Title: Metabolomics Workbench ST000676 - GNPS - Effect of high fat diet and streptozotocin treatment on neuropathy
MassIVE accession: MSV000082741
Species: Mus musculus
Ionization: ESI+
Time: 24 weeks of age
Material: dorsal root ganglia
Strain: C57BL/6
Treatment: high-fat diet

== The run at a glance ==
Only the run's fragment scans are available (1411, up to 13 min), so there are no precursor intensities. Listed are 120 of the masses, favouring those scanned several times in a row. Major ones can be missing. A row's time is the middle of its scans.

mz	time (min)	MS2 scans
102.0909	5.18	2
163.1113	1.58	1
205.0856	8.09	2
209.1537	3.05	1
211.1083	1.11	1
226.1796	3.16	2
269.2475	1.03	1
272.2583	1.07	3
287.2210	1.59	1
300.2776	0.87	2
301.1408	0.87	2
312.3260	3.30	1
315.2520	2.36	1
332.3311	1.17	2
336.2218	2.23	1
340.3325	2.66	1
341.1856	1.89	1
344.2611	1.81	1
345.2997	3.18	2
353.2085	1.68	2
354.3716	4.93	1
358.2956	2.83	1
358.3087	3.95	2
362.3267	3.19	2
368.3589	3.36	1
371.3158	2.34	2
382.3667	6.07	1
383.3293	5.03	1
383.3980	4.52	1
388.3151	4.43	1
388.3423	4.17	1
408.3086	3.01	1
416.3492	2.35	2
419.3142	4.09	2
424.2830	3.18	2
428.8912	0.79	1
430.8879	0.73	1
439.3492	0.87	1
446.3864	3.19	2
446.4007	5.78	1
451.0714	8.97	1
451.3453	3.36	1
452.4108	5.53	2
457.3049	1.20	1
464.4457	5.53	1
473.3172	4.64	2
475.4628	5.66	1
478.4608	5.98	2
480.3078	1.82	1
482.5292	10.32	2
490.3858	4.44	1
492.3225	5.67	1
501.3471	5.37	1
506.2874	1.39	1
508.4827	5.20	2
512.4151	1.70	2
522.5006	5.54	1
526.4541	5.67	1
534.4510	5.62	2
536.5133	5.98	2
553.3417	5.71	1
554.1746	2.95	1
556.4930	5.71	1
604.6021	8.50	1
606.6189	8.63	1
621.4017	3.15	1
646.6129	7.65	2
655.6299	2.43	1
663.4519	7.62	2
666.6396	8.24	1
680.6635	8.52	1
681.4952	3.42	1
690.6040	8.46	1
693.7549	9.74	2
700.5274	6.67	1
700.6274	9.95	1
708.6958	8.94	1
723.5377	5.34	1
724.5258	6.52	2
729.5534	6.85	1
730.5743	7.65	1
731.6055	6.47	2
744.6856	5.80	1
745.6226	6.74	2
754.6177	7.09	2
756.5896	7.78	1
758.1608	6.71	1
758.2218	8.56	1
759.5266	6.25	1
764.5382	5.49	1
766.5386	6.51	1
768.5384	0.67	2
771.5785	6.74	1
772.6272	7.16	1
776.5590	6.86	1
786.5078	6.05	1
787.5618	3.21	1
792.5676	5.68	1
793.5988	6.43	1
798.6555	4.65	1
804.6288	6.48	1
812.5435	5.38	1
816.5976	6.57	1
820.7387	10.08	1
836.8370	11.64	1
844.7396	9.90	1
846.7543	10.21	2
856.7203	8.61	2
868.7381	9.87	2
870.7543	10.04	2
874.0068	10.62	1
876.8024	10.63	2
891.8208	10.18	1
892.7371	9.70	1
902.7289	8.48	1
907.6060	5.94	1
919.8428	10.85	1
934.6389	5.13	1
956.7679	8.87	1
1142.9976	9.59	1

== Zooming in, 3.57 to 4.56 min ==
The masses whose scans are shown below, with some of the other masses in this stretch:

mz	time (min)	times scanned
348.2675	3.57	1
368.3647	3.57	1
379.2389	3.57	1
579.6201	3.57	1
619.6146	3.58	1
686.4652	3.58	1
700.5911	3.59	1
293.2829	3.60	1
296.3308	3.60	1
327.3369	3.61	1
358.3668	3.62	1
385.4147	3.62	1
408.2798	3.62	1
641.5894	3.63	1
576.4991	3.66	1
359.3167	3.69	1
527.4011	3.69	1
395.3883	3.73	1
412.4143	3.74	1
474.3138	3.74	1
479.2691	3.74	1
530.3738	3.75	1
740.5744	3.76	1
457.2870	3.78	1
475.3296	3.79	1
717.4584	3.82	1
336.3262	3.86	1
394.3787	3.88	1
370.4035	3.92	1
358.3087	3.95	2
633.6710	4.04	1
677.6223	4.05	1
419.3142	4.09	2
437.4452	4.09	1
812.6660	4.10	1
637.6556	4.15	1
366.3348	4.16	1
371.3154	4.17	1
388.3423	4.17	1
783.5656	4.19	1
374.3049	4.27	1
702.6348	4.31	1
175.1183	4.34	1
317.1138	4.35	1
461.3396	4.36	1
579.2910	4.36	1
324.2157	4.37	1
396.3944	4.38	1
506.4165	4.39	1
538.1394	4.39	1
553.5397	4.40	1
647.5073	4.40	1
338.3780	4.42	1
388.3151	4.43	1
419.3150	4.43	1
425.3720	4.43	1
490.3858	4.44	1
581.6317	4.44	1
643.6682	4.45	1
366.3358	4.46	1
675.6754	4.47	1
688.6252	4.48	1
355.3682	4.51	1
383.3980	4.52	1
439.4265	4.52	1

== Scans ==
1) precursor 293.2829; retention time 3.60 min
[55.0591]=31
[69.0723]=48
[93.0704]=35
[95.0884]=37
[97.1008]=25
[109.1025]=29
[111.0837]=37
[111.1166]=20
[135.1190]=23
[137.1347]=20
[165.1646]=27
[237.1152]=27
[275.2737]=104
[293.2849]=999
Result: Mass differences fit H2O to 275.2737. Fragments with one fitting formula: 165.1646 C12H21+, 111.1166 C8H15+, 97.1008 C7H13+, 93.0704 C7H9+.

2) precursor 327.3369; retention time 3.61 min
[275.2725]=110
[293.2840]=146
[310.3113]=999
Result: Likely formula C20H42N2O ([M+H]+, ion C20H43N2O+). Estimated probability 0.87.
Fragment ions:
- 310.3113: C20H40NO+

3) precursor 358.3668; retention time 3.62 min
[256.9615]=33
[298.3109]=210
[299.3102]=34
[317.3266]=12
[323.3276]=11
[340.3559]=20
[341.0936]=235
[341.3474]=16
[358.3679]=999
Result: Ion formula C22H48NO2+; adduct and structure open. This scan alone may not settle the call.

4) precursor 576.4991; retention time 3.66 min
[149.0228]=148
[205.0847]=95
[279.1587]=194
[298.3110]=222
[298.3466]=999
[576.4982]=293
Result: Tentative composition C36H66NO4+. This scan alone may not settle the call. Estimated probability 0.87.
Fragment ions:
- 149.0228: C8H5O3+
- 205.0847: C12H13O3+
- 279.1587: C16H23O4+
- 298.3110: C19H40NO+
- 298.3466: C20H44N+
- 576.4982: C36H66NO4+ (precursor)

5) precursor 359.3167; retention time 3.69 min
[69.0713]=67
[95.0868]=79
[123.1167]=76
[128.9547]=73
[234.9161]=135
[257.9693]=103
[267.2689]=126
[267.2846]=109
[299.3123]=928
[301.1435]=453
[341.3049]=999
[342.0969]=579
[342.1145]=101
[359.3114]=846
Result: Tentatively the lipid MG 18:0 (C21H42O4, [M+H]+).

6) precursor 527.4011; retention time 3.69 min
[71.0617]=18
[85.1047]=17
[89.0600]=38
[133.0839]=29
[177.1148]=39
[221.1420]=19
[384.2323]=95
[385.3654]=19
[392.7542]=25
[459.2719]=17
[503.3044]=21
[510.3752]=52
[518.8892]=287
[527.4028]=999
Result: Mass differences fit NH3 to 510.3752. Fragments with one fitting formula: 89.0600 C4H9O2+.

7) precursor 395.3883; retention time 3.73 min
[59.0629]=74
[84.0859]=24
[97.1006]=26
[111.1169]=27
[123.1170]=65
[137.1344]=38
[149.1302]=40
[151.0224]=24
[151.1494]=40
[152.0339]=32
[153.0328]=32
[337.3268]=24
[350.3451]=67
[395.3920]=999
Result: Fragments with one fitting formula: 123.1170 C9H15+, 111.1169 C8H15+, 97.1006 C7H13+.

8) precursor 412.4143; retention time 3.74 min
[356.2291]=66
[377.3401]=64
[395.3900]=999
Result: Tentative composition C26H54NO2+. This ion alone may not settle the call. Estimated probability 0.79.
Fragment ions:
- 395.3900: C26H51O2+

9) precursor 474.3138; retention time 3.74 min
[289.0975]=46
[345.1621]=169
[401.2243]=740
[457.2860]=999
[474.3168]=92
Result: Tentative composition C28H45NO3P+. This ion alone may not settle the call. Estimated probability 0.54.
Fragment ions:
- 289.0975: C16H18O3P+
- 345.1621: C20H26O3P+
- 401.2243: C24H34O3P+
- 457.2860: C28H42O3P+
- 474.3168: C28H45NO3P+ (precursor)

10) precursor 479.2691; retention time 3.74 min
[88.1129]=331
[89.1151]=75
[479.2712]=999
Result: Tentative composition C28H41NaO3P+. This ion alone may not settle the call.

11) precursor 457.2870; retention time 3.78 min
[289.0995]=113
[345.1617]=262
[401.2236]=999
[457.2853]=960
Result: Likely formula C28H41O3P ([M+H]+, ion C28H42O3P+). Estimated probability 0.71.
Chance of each structure for C28H41O3P [M+H]+:
- 27% CC(C)(C)c1cc(C(C)(C)C)c2op(O)oc3c(C(C)(C)C)cc(C(C)(C)C)cc3c2c1
- 73% something else
Fragment ions:
- 289.0995: C16H18O3P+
- 345.1617: C20H26O3P+
- 401.2236: C24H34O3P+
- 457.2853: C28H42O3P+ (precursor)

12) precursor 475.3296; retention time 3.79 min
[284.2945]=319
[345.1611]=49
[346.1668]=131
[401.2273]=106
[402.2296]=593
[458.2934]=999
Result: Ranked ion formulas (unconfirmed): C31H43N2O2+ 0.09.

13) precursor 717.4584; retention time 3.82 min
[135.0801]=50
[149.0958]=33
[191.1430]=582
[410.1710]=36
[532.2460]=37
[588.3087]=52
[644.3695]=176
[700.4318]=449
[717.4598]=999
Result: [M+NH4]+ of C42H57N3O6; best candidate, uncertain: Antioxidant TH-1790, Cc1cc(C(C)(C)C)c(O)c(C)c1Cn1c(=O)n(Cc2c(C)cc(C(C)(C)C)c(O)c2C)c(=O)n(Cc2c(C)cc(C(C)(C)C)c(O)c2C)c1=O. Estimated probability 0.65.
Chance of each structure for C42H57N3O6 [M+NH4]+:
- 65% Antioxidant TH-1790, Cc1cc(C(C)(C)C)c(O)c(C)c1Cn1c(=O)n(Cc2c(C)cc(C(C)(C)C)c(O)c2C)c(=O)n(Cc2c(C)cc(C(C)(C)C)c(O)c2C)c1=O
- 35% something else
Fragment ions:
- 135.0801: C9H11O+
- 149.0958: C10H13O+
- 191.1430: C13H19O+
- 410.1710: C22H24N3O5+
- 532.2460: C30H34N3O6+
- 588.3087: C34H42N3O6+
- 644.3695: C38H50N3O6+
- 700.4318: C42H58N3O6+
- 717.4598: C42H61N4O6+ (precursor)

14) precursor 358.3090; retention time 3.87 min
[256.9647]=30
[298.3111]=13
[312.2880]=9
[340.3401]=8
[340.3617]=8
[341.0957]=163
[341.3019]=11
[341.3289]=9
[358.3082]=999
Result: Tentative composition C22H41NNaO+. This ion alone may not settle the call.

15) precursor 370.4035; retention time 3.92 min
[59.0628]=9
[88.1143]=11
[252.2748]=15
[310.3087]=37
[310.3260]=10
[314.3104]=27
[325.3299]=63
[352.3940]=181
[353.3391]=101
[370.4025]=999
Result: Likely formula C24H51NO ([M+H]+, ion C24H52NO+).

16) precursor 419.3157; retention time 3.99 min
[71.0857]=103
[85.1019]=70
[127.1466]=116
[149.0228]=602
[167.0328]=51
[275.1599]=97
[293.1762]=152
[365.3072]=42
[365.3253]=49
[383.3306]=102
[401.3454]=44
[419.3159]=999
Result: Tentatively Diisononyl phthalate, CC(C)CCCCCCOC(=O)c1ccccc1C(=O)OCCCCCCC(C)C or a related isomer (C26H42O4, [M+H]+). This scan alone may not settle the call. Estimated probability 0.70.
Chance of each structure for C26H42O4 [M+H]+:
- 36% Diisononyl phthalate, CC(C)CCCCCCOC(=O)c1ccccc1C(=O)OCCCCCCC(C)C
- 8% Bis(3,5,5-trimethylhexyl) phthalate, CC(CCOC(=O)c1ccccc1C(=O)OCCC(C)CC(C)(C)C)CC(C)(C)C
- 4% Dinonyl phthalate, CCCCCCCCCOC(=O)c1ccccc1C(=O)OCCCCCCCCC
- 52% something else
Fragment ions:
- 71.0857: C5H11+
- 85.1019: C6H13+
- 149.0228: C8H5O3+
- 167.0328: C8H7O4+
- 293.1762: C17H25O4+
- 365.3072: C23H41O3+
- 419.3159: C26H43O4+ (precursor)

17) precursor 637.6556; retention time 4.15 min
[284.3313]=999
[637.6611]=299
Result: Ranked ion formulas (unconfirmed): C41H85N2O2+ 0.32.

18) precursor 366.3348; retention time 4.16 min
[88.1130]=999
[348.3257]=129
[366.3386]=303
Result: Ion formula C23H44NO2+; adduct and structure open. Estimated probability 0.99.
Chance of each structure for C23H43NO2 [M+H]+:
- 25% N-pentyl-11-[(2S,3R)-3-pentyloxiran-2-yl]undec-9-enamide, CCCCCNC(=O)CCCCCCCC=CCC1OC1CCCCC
- 75% something else
Fragment ions:
- 88.1130: C5H14N+
- 348.3257: C23H42NO+
- 366.3386: C23H44NO2+ (precursor)

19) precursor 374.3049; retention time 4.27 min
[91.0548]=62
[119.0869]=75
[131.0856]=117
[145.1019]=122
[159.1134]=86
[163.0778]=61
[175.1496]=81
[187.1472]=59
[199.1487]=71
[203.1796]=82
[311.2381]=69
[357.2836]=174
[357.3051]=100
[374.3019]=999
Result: Fragments with one fitting formula: 145.1019 C11H13+, 131.0856 C10H11+, 91.0548 C7H7+. Often a marker: 91.0548 (benzyl or tropylium); isomers are possible.

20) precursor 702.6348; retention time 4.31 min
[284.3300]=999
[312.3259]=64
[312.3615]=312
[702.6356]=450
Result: Ranked ion formulas (unconfirmed): C45H84NO4+ 0.25.

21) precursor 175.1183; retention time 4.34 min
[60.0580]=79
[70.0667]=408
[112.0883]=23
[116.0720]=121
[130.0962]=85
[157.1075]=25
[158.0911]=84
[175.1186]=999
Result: Ion formula C6H15N4O2+; adduct and structure open. This scan alone may not settle the call.

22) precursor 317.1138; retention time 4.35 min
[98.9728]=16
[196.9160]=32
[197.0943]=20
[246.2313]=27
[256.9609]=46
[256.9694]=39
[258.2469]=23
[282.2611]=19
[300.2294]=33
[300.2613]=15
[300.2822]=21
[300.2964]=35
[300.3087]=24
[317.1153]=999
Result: Tentative composition C16H22KO4+. This ion alone may not settle the call.

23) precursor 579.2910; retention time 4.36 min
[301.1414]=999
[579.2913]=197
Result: Tentative composition C32H44NaO8+. This scan alone may not settle the call. Estimated probability 0.89.

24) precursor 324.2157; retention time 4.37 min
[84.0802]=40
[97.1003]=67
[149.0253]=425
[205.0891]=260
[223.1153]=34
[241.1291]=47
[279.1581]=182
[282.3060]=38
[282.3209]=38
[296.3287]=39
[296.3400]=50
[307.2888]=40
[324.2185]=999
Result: Tentative composition C18H30NO4+. This scan alone may not settle the call.

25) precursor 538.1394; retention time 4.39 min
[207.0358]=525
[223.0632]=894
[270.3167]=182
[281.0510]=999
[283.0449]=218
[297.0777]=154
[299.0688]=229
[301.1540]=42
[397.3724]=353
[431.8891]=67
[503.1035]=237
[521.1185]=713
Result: Reads as siloxane background ion. Estimated probability 0.95.

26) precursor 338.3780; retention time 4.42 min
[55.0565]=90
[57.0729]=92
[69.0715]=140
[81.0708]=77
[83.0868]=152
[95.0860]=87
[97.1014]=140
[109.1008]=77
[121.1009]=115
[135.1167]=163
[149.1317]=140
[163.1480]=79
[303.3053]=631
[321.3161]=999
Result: Fragments with one fitting formula: 135.1167 C10H15+, 121.1009 C9H13+, 109.1008 C8H13+, 97.1014 C7H13+, 95.0860 C7H11+, 81.0708 C6H9+.

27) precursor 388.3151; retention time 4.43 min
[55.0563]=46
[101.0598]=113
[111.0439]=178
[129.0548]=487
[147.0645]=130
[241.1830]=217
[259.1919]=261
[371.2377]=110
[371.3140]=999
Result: Tentative composition C23H43NNaO2+. This ion alone may not settle the call. Estimated probability 0.80.
Fragment ions:
- 101.0598: C5H9O2+
- 111.0439: C6H7O2+

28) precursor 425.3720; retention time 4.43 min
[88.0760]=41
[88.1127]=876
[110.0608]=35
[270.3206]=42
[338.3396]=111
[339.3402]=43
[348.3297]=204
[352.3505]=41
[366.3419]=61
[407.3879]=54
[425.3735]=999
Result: Ranked ion formulas (unconfirmed): C25H49N2O3+ 0.75. If right, neutral C25H48N2O3, [M+H]+. Assuming C25H49N2O3+: fragments: 338.3396 C22H44NO+, 110.0608 C6H8NO+, 88.1127 C5H14N+, 88.0760 C4H10NO+.

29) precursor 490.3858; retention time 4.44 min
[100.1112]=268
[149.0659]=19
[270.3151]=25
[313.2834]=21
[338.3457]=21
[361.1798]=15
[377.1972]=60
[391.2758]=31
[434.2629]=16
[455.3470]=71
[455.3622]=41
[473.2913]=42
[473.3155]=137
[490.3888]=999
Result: Tentative composition C30H52NO4+. This scan alone may not settle the call.

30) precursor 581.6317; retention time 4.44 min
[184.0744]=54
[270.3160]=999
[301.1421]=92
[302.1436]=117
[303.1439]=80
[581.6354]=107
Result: Ranked ion formulas (unconfirmed): C38H81N2O+ 0.16.

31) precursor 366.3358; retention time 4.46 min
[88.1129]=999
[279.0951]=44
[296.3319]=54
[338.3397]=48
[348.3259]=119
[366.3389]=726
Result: Ion formula C23H44NO2+; adduct and structure open. Estimated probability 0.99.
Chance of each structure for C23H43NO2 [M+H]+:
- 25% N-pentyl-11-[(2S,3R)-3-pentyloxiran-2-yl]undec-9-enamide, CCCCCNC(=O)CCCCCCCC=CCC1OC1CCCCC
- 75% something else
Fragment ions:
- 88.1129: C5H14N+
- 296.3319: C20H42N+
- 338.3397: C22H44NO+
- 348.3259: C23H42NO+
- 366.3389: C23H44NO2+ (precursor)

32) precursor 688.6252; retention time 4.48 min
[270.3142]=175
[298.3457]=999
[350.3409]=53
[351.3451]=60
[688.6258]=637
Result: Ranked ion formulas (unconfirmed): C44H82NO4+ 0.69. Assuming C44H82NO4+: fragments: 350.3409 C23H44NO+, 298.3457 C20H44N+, 270.3142 C18H40N+.

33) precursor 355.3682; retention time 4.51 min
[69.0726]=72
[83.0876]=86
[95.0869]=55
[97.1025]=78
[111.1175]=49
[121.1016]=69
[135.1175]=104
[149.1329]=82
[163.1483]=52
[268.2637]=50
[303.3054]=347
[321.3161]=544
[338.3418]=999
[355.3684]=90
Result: Tentative composition C22H47N2O+. Estimated probability 0.81.
Fragment ions:
- 111.1175: C8H15+
- 121.1016: C9H13+
- 135.1175: C10H15+
- 149.1329: C11H17+
- 163.1483: C12H19+
- 268.2637: C17H34NO+
- 338.3418: C22H44NO+
- 355.3684: C22H47N2O+ (precursor)

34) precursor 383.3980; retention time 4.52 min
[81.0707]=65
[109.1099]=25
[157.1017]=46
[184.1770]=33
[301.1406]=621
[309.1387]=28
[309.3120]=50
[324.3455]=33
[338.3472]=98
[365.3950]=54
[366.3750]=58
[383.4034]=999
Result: Fragments with one fitting formula: 157.1017 C12H13+, 81.0707 C6H9+.

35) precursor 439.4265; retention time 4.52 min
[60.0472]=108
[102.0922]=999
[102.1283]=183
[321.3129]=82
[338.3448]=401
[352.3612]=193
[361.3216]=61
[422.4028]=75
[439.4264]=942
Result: Fragments with one fitting formula: 102.1283 C6H16N+, 102.0922 C5H12NO+.

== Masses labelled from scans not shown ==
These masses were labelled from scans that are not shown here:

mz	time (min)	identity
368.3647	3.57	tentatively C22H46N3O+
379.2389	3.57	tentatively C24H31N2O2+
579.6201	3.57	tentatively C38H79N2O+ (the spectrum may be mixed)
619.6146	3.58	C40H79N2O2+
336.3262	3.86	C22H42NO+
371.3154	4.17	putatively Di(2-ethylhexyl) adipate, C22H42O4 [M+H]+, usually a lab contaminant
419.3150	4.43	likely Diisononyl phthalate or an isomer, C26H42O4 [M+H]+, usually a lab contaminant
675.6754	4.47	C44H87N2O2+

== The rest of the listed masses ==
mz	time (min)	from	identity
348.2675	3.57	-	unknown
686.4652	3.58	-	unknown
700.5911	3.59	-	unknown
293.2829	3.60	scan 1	unknown
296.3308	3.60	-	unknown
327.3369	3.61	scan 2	probably C20H42N2O [M+H]+
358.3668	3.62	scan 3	probably C22H48NO2+
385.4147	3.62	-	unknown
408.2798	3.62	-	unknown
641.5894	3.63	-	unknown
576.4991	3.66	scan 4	tentatively C36H66NO4+
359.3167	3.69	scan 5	tentatively MG 18:0, C21H42O4 [M+H]+
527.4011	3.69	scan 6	unknown
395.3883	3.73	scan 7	unknown
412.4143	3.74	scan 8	tentatively C26H54NO2+
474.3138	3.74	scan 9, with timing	probably [M+NH4]+ of the molecule that gives 457.2870 (C28H41O3P)
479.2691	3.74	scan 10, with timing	probably [M+Na]+ of the molecule that gives 457.2870 (C28H41O3P)
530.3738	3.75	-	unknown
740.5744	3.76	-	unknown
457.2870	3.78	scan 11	probably C28H41O3P [M+H]+
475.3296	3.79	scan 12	unknown
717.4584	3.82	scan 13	tentatively Antioxidant TH-1790, C42H57N3O6 [M+NH4]+, usually a lab contaminant
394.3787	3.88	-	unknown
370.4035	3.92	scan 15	probably C24H51NO [M+H]+
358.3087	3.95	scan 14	tentatively C22H41NNaO+
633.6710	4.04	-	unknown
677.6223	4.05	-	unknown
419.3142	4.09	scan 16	tentatively Diisononyl phthalate or an isomer, C26H42O4 [M+H]+, usually a lab contaminant
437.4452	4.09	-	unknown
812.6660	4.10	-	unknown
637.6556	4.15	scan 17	unknown
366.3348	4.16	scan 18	C23H44NO2+
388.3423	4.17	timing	probably [M+NH4]+ of the molecule that gives 371.3154 (putatively Di(2-ethylhexyl) adipate), usually a lab contaminant
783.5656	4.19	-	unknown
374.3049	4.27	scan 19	unknown
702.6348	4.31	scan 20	unknown
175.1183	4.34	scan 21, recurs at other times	probably C6H15N4O2+ (perhaps background, or a peak's tail)
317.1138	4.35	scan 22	tentatively C16H22KO4+
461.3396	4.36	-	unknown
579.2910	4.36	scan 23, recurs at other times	tentatively C32H44NaO8+ (perhaps background, or a peak's tail)
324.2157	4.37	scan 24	tentatively C18H30NO4+
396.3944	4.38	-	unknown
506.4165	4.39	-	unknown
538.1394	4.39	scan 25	probably a siloxane background ion
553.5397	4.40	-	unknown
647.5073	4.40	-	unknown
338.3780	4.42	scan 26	unknown
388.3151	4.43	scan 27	tentatively C23H43NNaO2+
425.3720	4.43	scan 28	unknown
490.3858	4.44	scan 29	tentatively C30H52NO4+
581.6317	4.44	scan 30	unknown
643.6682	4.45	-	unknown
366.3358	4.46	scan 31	C23H44NO2+
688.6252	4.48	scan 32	unknown
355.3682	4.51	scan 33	tentatively C22H47N2O+
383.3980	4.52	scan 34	unknown
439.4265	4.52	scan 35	unknown

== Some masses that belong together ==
- At 3.78 min, 3 masses probably come from one molecule, C28H41O3P: 457.2870 [M+H]+, 479.2691 [M+Na]+ and 474.3138 [M+NH4]+.
- At 4.17 min, 2 masses probably come from one molecule, putatively Di(2-ethylhexyl) adipate (C22H42O4), usually a lab contaminant: 371.3154 [M+H]+ and 388.3423 [M+NH4]+.